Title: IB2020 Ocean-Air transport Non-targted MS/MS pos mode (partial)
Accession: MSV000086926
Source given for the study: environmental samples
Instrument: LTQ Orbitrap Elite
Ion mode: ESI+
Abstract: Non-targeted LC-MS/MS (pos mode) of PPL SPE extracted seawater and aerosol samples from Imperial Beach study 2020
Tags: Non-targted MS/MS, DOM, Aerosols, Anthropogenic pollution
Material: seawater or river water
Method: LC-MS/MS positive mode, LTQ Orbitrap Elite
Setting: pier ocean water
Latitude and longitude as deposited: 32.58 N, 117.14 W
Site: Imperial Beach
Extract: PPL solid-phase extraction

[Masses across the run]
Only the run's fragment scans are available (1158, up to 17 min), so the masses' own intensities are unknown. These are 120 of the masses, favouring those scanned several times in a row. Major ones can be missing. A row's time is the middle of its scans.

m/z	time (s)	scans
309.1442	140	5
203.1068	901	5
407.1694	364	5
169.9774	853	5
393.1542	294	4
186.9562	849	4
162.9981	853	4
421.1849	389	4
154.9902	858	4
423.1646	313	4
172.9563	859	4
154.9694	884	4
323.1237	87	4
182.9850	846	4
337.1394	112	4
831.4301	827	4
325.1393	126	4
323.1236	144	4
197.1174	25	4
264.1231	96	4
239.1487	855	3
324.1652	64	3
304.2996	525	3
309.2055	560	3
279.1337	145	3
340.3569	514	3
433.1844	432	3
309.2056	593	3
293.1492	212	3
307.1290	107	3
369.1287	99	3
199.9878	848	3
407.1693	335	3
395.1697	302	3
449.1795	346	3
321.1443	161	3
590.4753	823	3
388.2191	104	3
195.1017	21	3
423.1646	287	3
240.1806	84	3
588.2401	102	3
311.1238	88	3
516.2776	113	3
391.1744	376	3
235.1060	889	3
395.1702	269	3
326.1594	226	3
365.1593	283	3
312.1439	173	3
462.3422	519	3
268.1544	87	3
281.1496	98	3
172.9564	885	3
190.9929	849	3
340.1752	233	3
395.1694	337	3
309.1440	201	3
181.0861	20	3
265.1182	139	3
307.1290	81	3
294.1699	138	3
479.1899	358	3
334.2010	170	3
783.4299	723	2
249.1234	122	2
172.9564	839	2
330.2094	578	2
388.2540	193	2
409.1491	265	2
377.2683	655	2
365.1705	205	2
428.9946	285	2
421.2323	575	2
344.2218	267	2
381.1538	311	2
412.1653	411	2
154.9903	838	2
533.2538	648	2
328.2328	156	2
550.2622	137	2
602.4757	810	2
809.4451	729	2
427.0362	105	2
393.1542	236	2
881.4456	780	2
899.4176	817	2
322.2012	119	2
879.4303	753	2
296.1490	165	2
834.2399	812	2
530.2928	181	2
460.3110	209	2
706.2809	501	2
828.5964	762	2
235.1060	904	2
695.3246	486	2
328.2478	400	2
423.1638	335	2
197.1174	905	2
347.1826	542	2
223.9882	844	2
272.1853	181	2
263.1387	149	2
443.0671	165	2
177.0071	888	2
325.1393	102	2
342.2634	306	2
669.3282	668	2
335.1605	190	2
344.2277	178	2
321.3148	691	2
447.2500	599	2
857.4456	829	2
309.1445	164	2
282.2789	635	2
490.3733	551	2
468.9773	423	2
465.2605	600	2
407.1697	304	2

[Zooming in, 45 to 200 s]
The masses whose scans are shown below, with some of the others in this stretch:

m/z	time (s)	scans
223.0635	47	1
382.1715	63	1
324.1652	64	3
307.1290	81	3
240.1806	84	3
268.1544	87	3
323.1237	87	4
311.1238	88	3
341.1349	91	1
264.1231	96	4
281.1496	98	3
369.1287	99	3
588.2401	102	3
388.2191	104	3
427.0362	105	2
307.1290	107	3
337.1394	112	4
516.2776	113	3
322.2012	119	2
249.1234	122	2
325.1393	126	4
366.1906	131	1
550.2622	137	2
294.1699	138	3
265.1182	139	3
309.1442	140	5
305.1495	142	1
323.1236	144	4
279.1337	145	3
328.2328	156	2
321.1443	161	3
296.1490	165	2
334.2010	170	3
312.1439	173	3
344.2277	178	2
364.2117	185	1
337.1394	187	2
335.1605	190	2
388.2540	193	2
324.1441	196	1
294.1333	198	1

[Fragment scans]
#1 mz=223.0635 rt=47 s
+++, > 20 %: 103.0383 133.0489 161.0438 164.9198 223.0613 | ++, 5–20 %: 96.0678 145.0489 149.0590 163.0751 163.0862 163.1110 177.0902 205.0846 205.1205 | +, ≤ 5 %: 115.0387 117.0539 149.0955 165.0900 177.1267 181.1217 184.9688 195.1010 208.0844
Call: Small ions: 161.0438 C6H9O5+, 145.0489 C6H9O4+, 133.0489 C5H9O4+, 103.0383 C4H7O3+.

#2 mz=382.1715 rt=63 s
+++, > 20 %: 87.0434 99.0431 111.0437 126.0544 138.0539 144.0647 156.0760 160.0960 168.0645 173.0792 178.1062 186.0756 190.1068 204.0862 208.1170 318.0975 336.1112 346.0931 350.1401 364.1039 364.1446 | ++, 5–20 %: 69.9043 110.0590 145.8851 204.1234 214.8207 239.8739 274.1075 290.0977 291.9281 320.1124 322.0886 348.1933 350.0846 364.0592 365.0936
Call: Fragments: 190.1068 C8H16NO4+, 186.0756 C8H12NO4+, 138.0539 C7H8NO2+. C15H28NO10+; most likely C15H27NO10 as [M+H]+. No structure assigned.
Candidates for C15H27NO10 [M+H]+, with the chance of each: alpha-Fucp-(1->3)-GlcpNAcOMe, COC1OC(CO)C(O)C(OC2OC(C)C(O)C(O)C2O)C1NC(C)=O: 0.10; COC1OC(CO)C(OC2OC(C)C(O)C(O)C2O)C(O)C1NC(C)=O: 0.04; other: 0.86

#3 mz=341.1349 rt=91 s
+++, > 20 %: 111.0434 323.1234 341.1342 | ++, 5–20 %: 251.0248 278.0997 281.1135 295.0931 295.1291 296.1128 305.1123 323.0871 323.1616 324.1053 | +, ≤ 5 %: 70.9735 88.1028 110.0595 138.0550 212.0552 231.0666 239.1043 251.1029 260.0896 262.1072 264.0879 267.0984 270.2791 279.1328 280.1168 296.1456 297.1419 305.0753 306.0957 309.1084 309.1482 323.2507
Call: Precursor loses H2O to 323.1234, 2 H2O to 305.1123, CH2O2 to 295.1291, C2H6O to 295.0931. Ion formula probably C15H21N2O7+. This ion alone may not settle the call.

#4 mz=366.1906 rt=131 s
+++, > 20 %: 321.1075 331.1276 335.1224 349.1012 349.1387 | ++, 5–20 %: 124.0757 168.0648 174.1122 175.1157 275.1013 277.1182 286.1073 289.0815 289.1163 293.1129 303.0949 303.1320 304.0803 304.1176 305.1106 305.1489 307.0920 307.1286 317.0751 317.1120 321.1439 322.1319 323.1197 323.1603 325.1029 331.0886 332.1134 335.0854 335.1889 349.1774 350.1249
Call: Small ions: 174.1122 C8H16NO3+, 168.0648 C8H10NO3+.

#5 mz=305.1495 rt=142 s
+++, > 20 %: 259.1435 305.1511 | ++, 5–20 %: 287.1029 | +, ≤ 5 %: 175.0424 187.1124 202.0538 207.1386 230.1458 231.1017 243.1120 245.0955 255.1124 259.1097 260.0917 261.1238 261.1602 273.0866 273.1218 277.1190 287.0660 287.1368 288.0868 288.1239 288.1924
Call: Precursor loses CH4O to 273.1218, CH2O2 to 259.1435.

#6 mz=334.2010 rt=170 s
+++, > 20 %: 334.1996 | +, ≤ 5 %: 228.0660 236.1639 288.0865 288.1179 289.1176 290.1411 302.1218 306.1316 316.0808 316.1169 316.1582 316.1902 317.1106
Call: Precursor loses H2O to 316.1902. Ion formula probably C19H28NO4+. This scan alone may not settle the call.

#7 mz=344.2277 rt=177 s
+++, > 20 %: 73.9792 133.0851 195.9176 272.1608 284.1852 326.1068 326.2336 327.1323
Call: Composition C14H34NO8+; not identified further. This scan alone may not settle the call.

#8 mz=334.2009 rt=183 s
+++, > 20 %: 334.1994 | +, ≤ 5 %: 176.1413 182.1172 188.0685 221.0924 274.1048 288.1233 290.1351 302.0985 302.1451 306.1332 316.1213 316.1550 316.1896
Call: Precursor loses H2O to 316.1896. Assigned ions: 316.1896 C19H26NO3+, 182.1172 C10H16NO2+. Ion formula probably C19H28NO4+.

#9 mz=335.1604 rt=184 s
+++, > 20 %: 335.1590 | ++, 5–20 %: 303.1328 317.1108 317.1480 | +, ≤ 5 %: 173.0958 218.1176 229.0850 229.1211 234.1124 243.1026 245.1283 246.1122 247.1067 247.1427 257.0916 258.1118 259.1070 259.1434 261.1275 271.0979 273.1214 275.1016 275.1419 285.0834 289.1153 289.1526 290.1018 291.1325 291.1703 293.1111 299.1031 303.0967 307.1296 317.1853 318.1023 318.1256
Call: Precursor loses H2O to 317.1480, CH4O to 303.1328, CO2 to 291.1703, C2H7N to 290.1018. Ion formula probably C17H23N2O5+. This scan alone may not settle the call.

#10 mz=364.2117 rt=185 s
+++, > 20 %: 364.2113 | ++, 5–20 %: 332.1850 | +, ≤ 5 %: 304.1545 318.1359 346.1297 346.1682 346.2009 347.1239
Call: Precursor loses H2O to 346.2009, CH4O to 332.1850. Peaks explained: 346.2009 C20H28NO4+, 332.1850 C19H26NO4+. Ion formula probably C20H30NO5+.

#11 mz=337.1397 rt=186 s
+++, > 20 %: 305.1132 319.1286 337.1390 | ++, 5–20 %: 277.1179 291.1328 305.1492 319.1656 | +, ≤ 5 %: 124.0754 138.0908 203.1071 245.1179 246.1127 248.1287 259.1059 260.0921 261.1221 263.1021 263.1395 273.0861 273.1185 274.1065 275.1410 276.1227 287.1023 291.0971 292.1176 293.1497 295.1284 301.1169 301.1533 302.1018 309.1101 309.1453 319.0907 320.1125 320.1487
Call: Precursor loses H2O to 319.1286, CH4O to 305.1132, CH2O2 to 291.1328, C2H4O2 to 277.1179. Assigned product ions: 319.1286 C16H19N2O5+, 291.1328 C15H19N2O4+, 277.1179 C14H17N2O4+. Ion formula probably C16H21N2O6+.

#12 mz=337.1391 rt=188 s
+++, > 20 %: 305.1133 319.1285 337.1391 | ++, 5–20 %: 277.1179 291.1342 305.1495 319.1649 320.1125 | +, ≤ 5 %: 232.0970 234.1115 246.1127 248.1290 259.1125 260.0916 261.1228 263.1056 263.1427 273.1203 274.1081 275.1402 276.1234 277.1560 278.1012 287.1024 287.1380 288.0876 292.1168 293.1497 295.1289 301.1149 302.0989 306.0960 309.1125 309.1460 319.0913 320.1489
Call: Precursor loses NH3 to 320.1125, H2O to 319.1285, CH3NO to 292.1168, C2H4O2 to 277.1179. Fragments: 319.1285 C16H19N2O5+, 277.1179 C14H17N2O4+. Ion formula probably C16H21N2O6+.

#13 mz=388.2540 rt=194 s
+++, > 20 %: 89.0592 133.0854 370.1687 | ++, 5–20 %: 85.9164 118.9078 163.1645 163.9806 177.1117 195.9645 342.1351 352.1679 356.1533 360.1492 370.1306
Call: [M+NH4]+ of C16H34O9, probably Octaethylene glycol, OCCOCCOCCOCCOCCOCCOCCOCCO. Class: Organooxygen compounds. This scan alone may not settle the call.
Candidates for C16H34O9 [M+NH4]+, with the chance of each: Octaethylene glycol, OCCOCCOCCOCCOCCOCCOCCOCCO: 0.85; other: 0.15

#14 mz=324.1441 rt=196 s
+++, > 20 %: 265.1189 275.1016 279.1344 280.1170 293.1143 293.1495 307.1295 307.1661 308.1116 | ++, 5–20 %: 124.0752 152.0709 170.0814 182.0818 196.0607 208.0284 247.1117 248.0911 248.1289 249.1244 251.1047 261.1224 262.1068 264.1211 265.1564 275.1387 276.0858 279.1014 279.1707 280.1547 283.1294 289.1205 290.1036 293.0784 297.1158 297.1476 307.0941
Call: Precursor loses C2H4O2 to 264.1211. Small ions: 124.0752 C7H10NO+.

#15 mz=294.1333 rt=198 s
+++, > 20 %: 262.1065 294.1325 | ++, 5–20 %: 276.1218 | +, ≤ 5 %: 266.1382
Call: Assigned product ions: 276.1218 C15H18NO4+, 262.1065 C14H16NO4+. C15H20NO5+; most likely C15H19NO5 as [M+H]+. No structure assigned.

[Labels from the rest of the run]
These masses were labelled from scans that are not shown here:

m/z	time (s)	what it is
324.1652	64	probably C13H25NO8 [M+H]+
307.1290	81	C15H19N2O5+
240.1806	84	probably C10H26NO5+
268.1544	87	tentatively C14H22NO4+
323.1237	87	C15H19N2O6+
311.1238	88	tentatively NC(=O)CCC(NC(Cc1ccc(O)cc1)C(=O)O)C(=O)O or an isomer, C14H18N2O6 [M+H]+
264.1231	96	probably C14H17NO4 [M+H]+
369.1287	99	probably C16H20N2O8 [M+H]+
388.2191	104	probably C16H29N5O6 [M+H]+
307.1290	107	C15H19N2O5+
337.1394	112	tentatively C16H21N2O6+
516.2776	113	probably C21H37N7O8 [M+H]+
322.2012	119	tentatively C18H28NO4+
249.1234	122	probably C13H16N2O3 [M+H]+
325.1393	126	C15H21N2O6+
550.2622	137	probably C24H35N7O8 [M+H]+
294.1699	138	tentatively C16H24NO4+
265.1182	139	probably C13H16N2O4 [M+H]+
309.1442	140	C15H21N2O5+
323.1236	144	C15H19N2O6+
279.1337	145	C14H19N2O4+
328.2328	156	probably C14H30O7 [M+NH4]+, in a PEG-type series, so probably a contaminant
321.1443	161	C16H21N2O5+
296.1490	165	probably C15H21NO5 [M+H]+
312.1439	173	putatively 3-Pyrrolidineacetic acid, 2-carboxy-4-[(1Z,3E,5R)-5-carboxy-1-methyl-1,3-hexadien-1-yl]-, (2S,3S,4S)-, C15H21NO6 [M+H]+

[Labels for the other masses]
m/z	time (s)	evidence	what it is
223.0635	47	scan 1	no label
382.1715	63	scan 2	probably C15H27NO10 [M+H]+
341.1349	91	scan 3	tentatively C15H21N2O7+
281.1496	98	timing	probably [M+NH4]+ of the molecule that gives 264.1231 (C14H17NO4)
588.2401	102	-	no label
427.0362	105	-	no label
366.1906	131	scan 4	no label
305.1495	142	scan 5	no label
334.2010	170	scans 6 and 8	tentatively C19H28NO4+
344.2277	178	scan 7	probably C14H34NO8+
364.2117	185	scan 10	tentatively C20H30NO5+
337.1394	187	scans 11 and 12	tentatively C16H21N2O6+
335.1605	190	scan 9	tentatively C17H23N2O5+
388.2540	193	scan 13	likely Octaethylene glycol, C16H34O9 [M+NH4]+, usually a lab contaminant
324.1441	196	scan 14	no label
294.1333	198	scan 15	probably C15H19NO5 [M+H]+

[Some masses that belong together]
- At 96 s, 2 masses probably come from one molecule, C14H17NO4: 264.1231 [M+H]+ and 281.1496 [M+NH4]+.